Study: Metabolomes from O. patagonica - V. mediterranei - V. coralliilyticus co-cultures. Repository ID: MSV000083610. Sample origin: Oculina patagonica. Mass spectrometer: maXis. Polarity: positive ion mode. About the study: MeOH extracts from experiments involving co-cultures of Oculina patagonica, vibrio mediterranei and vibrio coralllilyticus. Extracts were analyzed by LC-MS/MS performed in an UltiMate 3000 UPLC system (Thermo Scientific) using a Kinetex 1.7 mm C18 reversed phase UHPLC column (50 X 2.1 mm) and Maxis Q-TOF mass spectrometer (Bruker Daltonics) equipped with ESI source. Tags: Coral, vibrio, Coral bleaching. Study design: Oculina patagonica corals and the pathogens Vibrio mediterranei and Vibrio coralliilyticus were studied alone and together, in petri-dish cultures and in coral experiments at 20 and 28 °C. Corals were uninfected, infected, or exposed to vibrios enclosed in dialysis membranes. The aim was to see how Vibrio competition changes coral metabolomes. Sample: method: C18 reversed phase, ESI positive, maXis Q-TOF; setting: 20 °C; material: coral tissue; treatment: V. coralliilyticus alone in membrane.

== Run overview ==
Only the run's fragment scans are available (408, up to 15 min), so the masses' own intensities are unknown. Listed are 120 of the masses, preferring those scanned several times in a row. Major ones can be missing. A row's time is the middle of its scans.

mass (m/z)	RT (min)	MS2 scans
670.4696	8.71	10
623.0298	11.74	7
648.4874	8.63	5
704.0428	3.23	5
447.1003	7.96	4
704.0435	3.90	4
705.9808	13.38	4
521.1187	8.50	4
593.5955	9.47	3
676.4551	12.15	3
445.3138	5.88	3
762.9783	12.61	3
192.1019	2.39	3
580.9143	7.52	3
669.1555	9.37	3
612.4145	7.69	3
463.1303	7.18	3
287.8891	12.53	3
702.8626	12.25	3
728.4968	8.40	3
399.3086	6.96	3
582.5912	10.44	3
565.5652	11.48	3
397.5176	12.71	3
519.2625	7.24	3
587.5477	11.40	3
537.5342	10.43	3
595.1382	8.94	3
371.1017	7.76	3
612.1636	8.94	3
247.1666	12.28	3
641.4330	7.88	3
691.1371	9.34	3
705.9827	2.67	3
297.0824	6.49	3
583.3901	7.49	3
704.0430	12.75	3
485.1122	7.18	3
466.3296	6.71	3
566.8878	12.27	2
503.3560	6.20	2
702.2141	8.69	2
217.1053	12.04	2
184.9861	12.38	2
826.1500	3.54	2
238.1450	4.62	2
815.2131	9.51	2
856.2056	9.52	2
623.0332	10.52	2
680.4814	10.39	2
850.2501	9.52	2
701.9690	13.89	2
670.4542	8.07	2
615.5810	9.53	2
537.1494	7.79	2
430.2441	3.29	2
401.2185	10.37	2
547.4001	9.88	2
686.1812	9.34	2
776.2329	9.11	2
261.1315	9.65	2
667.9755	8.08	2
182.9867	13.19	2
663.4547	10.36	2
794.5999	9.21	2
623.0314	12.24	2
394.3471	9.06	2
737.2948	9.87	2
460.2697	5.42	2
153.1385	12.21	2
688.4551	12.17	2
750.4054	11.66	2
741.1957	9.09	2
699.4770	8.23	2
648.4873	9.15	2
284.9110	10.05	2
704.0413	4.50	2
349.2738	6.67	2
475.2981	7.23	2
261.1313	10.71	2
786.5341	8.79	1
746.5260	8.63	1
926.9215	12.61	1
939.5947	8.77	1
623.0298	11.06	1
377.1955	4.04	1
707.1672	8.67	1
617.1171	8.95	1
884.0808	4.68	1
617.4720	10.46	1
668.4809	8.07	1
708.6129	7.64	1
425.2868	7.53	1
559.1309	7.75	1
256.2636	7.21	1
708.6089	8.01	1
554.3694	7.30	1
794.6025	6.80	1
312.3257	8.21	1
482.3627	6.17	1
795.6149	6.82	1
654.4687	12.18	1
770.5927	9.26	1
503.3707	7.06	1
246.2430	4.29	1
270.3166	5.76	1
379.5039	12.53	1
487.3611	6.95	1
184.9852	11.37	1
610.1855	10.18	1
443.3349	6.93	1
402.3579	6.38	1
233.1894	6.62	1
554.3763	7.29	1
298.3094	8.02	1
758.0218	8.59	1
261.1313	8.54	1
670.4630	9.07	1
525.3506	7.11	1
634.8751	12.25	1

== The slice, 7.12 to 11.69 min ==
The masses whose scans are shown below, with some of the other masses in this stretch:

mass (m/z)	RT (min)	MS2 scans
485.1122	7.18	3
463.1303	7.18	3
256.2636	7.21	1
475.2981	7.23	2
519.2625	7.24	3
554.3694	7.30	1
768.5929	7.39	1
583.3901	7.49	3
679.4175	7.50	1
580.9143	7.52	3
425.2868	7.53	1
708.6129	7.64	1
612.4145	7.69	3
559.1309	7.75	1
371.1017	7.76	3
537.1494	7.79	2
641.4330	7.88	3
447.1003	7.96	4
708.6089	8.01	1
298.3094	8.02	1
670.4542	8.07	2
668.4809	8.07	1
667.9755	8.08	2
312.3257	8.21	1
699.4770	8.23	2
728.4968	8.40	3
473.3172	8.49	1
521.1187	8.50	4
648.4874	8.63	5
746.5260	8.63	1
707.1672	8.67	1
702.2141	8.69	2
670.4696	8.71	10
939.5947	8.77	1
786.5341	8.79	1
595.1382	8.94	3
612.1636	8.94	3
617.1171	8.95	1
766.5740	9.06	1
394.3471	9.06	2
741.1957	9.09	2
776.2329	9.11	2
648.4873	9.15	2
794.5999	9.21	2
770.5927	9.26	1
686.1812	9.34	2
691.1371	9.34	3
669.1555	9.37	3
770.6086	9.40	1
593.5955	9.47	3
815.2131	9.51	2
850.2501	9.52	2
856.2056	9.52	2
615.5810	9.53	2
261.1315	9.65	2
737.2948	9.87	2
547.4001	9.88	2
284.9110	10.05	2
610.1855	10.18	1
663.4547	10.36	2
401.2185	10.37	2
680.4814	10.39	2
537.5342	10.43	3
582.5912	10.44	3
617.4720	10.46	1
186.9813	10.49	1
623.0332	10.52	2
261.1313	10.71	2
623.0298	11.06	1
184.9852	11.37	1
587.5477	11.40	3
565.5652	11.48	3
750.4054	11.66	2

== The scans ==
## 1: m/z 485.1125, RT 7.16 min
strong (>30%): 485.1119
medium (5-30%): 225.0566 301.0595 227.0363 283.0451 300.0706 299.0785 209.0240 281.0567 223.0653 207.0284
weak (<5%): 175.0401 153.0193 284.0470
Ion formula probably C23H21F3N2NaO3S+. Another ion of the same compound would help confirm this.
Peak formulas, by exact mass:
485.1119 = C23H21F3N2NaO3S+ (precursor)
283.0451 = C14H7F3N2Na+
227.0363 = C8H10F3O2S+
153.0193 = C5H7F2OS+

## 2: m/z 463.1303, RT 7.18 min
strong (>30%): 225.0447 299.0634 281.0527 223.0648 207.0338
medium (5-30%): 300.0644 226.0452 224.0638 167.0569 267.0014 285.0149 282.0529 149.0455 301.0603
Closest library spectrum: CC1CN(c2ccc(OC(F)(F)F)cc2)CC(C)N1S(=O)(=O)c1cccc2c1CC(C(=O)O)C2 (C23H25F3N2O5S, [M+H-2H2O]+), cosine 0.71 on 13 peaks; too weak to name it.

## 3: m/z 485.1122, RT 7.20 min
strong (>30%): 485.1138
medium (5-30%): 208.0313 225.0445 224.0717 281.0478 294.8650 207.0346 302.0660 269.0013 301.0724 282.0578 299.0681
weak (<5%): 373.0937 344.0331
Ion formula probably C23H21F3N2NaO3S+. Another ion of the same compound would help confirm this.

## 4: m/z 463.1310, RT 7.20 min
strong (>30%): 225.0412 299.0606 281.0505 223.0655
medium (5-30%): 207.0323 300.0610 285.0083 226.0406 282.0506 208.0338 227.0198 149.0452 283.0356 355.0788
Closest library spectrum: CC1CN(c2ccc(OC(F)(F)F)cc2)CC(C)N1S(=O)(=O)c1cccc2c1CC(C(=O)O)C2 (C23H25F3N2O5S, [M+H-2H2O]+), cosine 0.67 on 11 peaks; too weak to name it.

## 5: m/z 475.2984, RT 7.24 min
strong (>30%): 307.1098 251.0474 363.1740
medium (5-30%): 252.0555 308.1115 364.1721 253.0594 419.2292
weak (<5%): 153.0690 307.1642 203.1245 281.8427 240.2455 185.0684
C28H44O4P+; most likely C28H43O4P as [M+H]+. No structure assigned. Likely class: Organic phosphoric acids and derivatives.
Peak formulas, by exact mass:
363.1740 = C20H28O4P+
307.1098 = C16H20O4P+

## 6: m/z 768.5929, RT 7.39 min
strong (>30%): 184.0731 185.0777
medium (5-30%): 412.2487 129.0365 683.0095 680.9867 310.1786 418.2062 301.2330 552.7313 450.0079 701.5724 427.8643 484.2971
Level 3: PC O-36:4 | C44H82NO7P | [M+H]+.
Peak formulas, by exact mass:
184.0731 = C5H15NO4P+

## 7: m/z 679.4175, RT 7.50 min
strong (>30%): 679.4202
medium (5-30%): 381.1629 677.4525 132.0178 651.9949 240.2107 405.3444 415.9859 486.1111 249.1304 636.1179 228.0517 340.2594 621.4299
Ion formula C39H60NaO8+; adduct and structure open. Another ion of the same compound would help confirm this.

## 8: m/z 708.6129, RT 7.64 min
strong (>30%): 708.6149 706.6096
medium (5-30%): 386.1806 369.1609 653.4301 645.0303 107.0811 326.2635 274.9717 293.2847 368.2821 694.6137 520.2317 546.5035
Ion formula probably C43H82NO6+.

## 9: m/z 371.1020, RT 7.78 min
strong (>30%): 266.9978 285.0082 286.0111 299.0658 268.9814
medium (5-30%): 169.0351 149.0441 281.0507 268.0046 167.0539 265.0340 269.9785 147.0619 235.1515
Reads as siloxane background ion.

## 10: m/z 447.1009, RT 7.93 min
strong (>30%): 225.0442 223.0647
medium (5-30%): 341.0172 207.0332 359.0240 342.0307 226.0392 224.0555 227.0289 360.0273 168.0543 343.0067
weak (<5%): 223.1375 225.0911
Reads as siloxane background ion.

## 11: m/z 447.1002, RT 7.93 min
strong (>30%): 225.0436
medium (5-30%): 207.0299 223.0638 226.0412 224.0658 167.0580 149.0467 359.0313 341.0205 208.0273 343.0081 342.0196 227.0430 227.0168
Reads as siloxane background ion.

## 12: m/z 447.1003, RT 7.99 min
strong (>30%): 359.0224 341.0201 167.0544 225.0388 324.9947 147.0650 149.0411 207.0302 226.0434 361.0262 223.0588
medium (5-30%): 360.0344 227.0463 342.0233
Reads as siloxane background ion. This scan alone may not settle the call.

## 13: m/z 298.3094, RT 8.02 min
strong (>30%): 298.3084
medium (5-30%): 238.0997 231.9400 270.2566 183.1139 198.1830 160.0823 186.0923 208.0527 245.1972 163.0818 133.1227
Ion formula probably C19H40NO+. Much of the strong signal is not assigned to this ion.

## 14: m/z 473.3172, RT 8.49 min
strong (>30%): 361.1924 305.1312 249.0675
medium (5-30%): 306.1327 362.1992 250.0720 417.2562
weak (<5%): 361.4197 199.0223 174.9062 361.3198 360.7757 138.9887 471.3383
C29H46O3P+; most likely C29H45O3P as [M+H]+. No structure assigned. Likely class: Benzene and substituted derivatives.
Peak formulas, by exact mass:
417.2562 = C25H38O3P+ (C4H8 lost)
361.1924 = C21H30O3P+
305.1312 = C17H22O3P+
249.0675 = C13H14O3P+
Possible structures for C29H45O3P [M+H]+ (probability):
CC(C)(C)c1ccc(OP(C)(=O)Oc2ccc(C(C)(C)C)cc2C(C)(C)C)c(C(C)(C)C)c1 0.25
bis(2,4-ditert-butylphenyl) methyl phosphite, COP(Oc1ccc(C(C)(C)C)cc1C(C)(C)C)Oc1ccc(C(C)(C)C)cc1C(C)(C)C 0.14
Cc1cc(C(C)(C)C)c(OP(O)Oc2ccc(C(C)(C)C)cc2C(C)(C)C)c(C(C)(C)C)c1 0.11
none of these 0.50

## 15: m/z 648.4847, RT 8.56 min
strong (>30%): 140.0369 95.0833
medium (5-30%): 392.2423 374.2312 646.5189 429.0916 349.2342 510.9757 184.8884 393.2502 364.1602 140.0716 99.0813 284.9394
Ion formula probably C38H66NO7+. Much of the strong signal is not assigned to this ion.

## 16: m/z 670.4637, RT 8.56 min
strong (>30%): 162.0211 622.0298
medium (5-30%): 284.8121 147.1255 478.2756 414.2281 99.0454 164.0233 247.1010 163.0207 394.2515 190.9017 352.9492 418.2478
Fragments with one fitting formula: 147.1255 C5H15N4O+, 99.0454 C5H7O2+.

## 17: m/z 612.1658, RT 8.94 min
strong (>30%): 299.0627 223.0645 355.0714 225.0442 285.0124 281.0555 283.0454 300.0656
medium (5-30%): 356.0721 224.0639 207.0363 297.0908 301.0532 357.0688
Reads as siloxane background ion.

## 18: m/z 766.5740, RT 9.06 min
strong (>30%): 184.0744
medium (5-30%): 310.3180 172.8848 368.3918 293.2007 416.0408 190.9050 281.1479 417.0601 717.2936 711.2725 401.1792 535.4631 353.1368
[M+H]+ of PC O-36:5, C44H80NO7P (rule-based lipid annotation). Only the total of carbons and double bonds is known.
Peak formulas, by exact mass:
368.3918 = C24H50NO+

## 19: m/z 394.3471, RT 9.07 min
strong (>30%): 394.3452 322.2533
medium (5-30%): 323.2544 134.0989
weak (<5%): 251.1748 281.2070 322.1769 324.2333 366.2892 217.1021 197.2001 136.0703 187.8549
[M+H]+ of C28H43N; best candidate, uncertain: DODPA, CC(C)(C)CC(C)(C)c1ccc(Nc2ccc(C(C)(C)CC(C)(C)C)cc2)cc1. Likely class: Benzene and substituted derivatives. This scan alone may not settle the call.
Peak formulas, by exact mass:
394.3452 = C28H44N+ (precursor)
322.2533 = C23H32N+ (C5H12 lost)
Possible structures for C28H43N [M+H]+ (probability):
DODPA, CC(C)(C)CC(C)(C)c1ccc(Nc2ccc(C(C)(C)CC(C)(C)C)cc2)cc1 0.66
CCC(C)CC(C)(C)c1ccc(Nc2ccc(C(C)(C)CC(C)(C)C)cc2)cc1 0.06
none of these 0.28

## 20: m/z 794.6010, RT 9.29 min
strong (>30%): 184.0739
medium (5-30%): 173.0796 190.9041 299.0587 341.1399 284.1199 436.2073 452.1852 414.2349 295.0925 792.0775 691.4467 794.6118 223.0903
Lipid: PC O-38:5 (C46H84NO7P, [M+H]+). Sum composition; the individual chains are not resolved.
Peak formulas, by exact mass:
794.6118 = C46H85NO7P+ (precursor)
295.0925 = C11H20O7P+
184.0739 = C5H15NO4P+
173.0796 = C8H13O4+

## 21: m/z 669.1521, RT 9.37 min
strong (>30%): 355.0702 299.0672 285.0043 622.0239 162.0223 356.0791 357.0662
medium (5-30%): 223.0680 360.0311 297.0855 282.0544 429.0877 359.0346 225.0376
Reads as siloxane background ion. This scan alone may not settle the call.

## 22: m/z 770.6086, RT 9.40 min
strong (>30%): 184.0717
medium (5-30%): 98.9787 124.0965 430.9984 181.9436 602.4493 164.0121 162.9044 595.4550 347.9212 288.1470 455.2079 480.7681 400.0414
Lipid: PC O-36:3 (C44H84NO7P, [M+H]+).

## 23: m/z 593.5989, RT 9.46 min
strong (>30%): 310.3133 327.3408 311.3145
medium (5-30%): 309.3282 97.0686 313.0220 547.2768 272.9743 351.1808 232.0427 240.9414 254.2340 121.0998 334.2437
C38H77N2O2+; most likely C38H76N2O2 as [M+H]+. No structure assigned. Much of the strong signal is not assigned to this ion.

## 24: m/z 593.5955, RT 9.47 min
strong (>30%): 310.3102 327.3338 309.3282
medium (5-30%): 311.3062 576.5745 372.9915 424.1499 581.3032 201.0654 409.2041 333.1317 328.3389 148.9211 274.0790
C38H77N2O2+; most likely C38H76N2O2 as [M+H]+. No structure assigned. Likely class: Fatty Acyls.
Peak formulas, by exact mass:
576.5745 = C38H74NO2+ (NH3 lost)
311.3062 = C19H39N2O+
310.3102 = C20H40NO+
309.3282 = C20H41N2+
Possible structures for C38H76N2O2 [M+H]+ (probability):
CCCCCCCCCCCCCCCCCC(=O)NCCNC(=O)CCCCCCCCCCCCCCCCC 0.44
CC(C)CCCCCCCCCCCCCCC(=O)NCCNC(=O)CCCCCCCCCCCCCCC(C)C 0.05
none of these 0.51

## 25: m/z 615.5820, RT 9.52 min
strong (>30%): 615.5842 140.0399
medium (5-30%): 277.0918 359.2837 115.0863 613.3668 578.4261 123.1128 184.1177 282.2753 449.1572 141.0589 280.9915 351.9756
Elutes with scan 23, and the two masses fit one molecule, C38H76N2O2, as [M+H]+ there and [M+Na]+ here. So this ion is probably C38H76N2NaO2+.

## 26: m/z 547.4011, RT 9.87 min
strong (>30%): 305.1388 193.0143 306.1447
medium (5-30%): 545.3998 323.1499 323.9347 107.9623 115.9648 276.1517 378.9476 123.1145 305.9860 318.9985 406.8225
C33H55O6+; most likely C33H54O6 as [M+H]+. No structure assigned. Likely class: Benzene and substituted derivatives.
Peak formulas, by exact mass:
323.1499 = C17H23O6+
305.1388 = C17H21O5+
193.0143 = C9H5O5+
Possible structures for C33H54O6 [M+H]+ (probability):
Tris(2-ethylhexyl)trimellitate, CCCCC(CC)COC(=O)c1ccc(C(=O)OCC(CC)CCCC)c(C(=O)OCC(CC)CCCC)c1 0.27
trioctyl benzene-1,2,4-tricarboxylate, CCCCCCCCOC(=O)c1ccc(C(=O)OCCCCCCCC)c(C(=O)OCCCCCCCC)c1 0.19
tris(6-methylheptyl) benzene-1,2,4-tricarboxylate, CC(C)CCCCCOC(=O)c1ccc(C(=O)OCCCCCC(C)C)c(C(=O)OCCCCCC(C)C)c1 0.05
trioctan-2-yl benzene-1,2,4-tricarboxylate, CCCCCCC(C)OC(=O)c1ccc(C(=O)OC(C)CCCCCC)c(C(=O)OC(C)CCCCCC)c1 0.04
none of these 0.45

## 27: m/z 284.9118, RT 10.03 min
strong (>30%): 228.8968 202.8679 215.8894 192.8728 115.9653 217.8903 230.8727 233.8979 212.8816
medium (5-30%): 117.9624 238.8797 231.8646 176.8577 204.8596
Reads as inorganic or metal-containing ion. This scan alone may not settle the call.

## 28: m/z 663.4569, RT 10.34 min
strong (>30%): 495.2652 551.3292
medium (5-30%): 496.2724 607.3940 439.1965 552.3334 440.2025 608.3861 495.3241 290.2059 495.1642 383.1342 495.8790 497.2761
Likely Tris(2,4-di-tert-butylphenyl)phosphate, CC(C)(C)c1ccc(OP(=O)(Oc2ccc(C(C)(C)C)cc2C(C)(C)C)Oc2ccc(C(C)(C)C)cc2C(C)(C)C)c(C(C)(C)C)c1 (C42H63O4P, [M+H]+). Likely class: Organic phosphoric acids and derivatives.
Peak formulas, by exact mass:
607.3940 = C38H56O4P+ (C4H8 lost)
551.3292 = C34H48O4P+
495.2652 = C30H40O4P+
Possible structures for C42H63O4P [M+H]+ (probability):
Tris(2,4-di-tert-butylphenyl)phosphate, CC(C)(C)c1ccc(OP(=O)(Oc2ccc(C(C)(C)C)cc2C(C)(C)C)Oc2ccc(C(C)(C)C)cc2C(C)(C)C)c(C(C)(C)C)c1 0.80
none of these 0.20

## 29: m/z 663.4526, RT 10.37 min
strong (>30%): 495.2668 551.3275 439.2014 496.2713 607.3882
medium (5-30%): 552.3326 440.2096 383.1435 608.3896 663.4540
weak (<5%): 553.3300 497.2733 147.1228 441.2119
Tris(2,4-di-tert-butylphenyl)phosphate, C42H63O4P, [M+H]+, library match (level 2). SMILES C(C)(C)(C)c1ccc(OP(=O)(Oc2ccc(C(C)(C)C)cc2C(C)(C)C)Oc2ccc(C(C)(C)C)cc2C(C)(C)C)c(C(C)(C)C)c1 No standard was run, so an isomer is possible.
Peak formulas, by exact mass:
663.4540 = C42H64O4P+ (precursor)
607.3882 = C38H56O4P+ (C4H8 lost)
551.3275 = C34H48O4P+
495.2668 = C30H40O4P+
439.2014 = C26H32O4P+
383.1435 = C22H24O4P+

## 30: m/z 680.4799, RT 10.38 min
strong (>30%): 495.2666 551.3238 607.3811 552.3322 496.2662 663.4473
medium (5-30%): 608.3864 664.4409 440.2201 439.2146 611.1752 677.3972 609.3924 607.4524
Comes out with scan 28, and together they fit one molecule, C42H63O4P, as [M+H]+ there and [M+NH4]+ here. That would make the ion C42H67NO4P+.

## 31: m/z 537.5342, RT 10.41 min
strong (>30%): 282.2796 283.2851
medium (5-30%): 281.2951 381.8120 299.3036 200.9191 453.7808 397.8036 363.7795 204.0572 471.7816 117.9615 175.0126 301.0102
C34H69N2O2+; most likely C34H68N2O2 as [M+H]+. No structure assigned.
Peak formulas, by exact mass:
299.3036 = C18H39N2O+
282.2796 = C18H36NO+
281.2951 = C18H37N2+
Possible structures for C34H68N2O2 [M+H]+ (probability):
N-[2-(hexadecanoylamino)ethyl]hexadecanamide, CCCCCCCCCCCCCCCC(=O)NCCNC(=O)CCCCCCCCCCCCCCC 0.38
2-hexyl-N-[2-(2-hexyldecanoylamino)ethyl]decanamide, CCCCCCCCC(CCCCCC)C(=O)NCCNC(=O)C(CCCCCC)CCCCCCCC 0.04
none of these 0.58

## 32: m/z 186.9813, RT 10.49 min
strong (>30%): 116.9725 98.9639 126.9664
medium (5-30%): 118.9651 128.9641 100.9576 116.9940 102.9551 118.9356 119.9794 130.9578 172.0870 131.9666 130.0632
Reads as inorganic or metal-containing ion.

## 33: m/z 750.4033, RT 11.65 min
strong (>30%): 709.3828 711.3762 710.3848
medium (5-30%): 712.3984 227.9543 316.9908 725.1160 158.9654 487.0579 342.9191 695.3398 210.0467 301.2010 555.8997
Tentative formulas, best first: C32H65NO16P+ 0.12.

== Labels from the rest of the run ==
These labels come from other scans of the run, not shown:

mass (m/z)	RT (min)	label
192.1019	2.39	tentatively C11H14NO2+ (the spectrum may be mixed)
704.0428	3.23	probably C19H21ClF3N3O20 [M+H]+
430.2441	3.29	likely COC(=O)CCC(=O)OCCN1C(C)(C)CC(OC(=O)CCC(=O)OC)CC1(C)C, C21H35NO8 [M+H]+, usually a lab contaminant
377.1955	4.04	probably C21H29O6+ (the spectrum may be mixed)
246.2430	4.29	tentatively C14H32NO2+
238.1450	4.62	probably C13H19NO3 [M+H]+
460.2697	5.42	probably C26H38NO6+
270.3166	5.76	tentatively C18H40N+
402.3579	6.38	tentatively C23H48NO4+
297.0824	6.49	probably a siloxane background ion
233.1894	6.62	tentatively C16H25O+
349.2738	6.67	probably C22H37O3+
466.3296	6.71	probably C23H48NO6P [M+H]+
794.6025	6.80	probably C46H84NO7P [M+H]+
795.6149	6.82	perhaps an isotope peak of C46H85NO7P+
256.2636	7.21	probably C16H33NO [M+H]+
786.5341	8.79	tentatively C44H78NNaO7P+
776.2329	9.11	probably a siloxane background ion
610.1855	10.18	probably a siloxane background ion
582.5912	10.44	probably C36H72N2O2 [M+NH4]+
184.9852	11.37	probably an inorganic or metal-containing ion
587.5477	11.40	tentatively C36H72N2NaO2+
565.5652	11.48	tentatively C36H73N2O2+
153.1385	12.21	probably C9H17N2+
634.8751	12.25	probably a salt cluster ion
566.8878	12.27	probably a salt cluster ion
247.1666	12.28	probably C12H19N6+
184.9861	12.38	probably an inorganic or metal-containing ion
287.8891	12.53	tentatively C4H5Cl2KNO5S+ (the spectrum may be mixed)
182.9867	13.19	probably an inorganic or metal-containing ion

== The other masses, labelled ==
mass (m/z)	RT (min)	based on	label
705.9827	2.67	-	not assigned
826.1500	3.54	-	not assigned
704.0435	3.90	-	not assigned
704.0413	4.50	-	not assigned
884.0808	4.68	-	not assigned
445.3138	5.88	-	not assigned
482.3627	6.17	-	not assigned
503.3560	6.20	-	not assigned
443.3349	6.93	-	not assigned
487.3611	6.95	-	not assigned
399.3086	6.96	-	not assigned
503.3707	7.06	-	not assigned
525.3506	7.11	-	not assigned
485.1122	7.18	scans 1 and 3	tentatively C23H21F3N2NaO3S+
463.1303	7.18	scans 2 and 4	not assigned
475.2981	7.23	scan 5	probably C28H43O4P [M+H]+
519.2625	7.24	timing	probably [M+2Na-H]+ of the molecule that gives 475.2981 (C28H43O4P)
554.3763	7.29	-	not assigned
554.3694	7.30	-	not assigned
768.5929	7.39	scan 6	PC O-36:4, C44H82NO7P [M+H]+
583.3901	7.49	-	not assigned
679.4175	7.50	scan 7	probably C39H60NaO8+
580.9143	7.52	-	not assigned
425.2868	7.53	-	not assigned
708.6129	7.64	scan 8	tentatively C43H82NO6+
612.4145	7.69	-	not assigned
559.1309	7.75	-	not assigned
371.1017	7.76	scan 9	probably a siloxane background ion
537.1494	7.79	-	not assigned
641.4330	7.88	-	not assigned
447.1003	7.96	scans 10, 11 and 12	probably a siloxane background ion
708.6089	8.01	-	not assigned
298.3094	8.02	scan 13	tentatively C19H40NO+ (the spectrum may be mixed)
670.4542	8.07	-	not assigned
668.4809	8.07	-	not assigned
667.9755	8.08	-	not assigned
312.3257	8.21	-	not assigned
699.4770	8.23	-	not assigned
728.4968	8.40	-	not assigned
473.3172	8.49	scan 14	probably C29H45O3P [M+H]+
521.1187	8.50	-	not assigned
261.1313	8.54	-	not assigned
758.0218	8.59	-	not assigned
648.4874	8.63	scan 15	tentatively C38H66NO7+ (the spectrum may be mixed)
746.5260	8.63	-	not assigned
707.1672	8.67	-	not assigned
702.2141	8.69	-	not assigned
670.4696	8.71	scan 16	not assigned
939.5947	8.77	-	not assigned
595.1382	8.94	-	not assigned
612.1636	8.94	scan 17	probably a siloxane background ion
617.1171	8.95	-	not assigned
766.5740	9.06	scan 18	PC O-36:5, C44H80NO7P [M+H]+
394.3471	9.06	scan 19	tentatively DODPA, C28H43N [M+H]+, usually a lab contaminant
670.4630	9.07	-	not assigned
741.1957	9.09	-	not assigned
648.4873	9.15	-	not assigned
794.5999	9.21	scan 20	PC O-38:5, C46H84NO7P [M+H]+
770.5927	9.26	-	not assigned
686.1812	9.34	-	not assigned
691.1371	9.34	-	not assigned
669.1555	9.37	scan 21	probably a siloxane background ion
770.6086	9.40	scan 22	PC O-36:3, C44H84NO7P [M+H]+
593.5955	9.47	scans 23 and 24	probably C38H76N2O2 [M+H]+ (the spectrum may be mixed)
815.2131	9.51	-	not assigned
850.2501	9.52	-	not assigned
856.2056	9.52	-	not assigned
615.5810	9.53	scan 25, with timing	probably [M+Na]+ of the molecule that gives 593.5955 (C38H76N2O2)
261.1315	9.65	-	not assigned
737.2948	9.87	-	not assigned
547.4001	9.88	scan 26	probably C33H54O6 [M+H]+
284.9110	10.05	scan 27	probably an inorganic or metal-containing ion
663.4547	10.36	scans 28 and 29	likely Tris(2,4-di-tert-butylphenyl)phosphate, C42H63O4P [M+H]+, usually a lab contaminant
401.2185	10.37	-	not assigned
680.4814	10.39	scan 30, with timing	probably [M+NH4]+ of the molecule that gives 663.4547 (likely Tris(2,4-di-tert-butylphenyl)phosphate), usually a lab contaminant
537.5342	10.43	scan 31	probably C34H68N2O2 [M+H]+
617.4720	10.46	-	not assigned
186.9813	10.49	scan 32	probably an inorganic or metal-containing ion
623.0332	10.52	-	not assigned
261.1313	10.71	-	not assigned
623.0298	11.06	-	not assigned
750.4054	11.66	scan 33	not assigned
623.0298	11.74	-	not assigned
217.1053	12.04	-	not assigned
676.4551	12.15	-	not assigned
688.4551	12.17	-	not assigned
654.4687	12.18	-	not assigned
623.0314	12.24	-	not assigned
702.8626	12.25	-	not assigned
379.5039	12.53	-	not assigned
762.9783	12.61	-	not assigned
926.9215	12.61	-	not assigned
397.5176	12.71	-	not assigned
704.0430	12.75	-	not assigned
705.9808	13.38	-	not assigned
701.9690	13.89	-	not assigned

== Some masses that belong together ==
- At 7.23 min, 2 masses probably come from one molecule, C28H43O4P: 475.2981 [M+H]+ and 519.2625 [M+2Na-H]+.
- At 9.47 min, 2 masses probably come from one molecule, C38H76N2O2: 593.5955 [M+H]+ and 615.5810 [M+Na]+.
- At 10.36 min, 2 masses probably come from one molecule, likely Tris(2,4-di-tert-butylphenyl)phosphate (C42H63O4P), usually a lab contaminant: 663.4547 [M+H]+ and 680.4814 [M+NH4]+.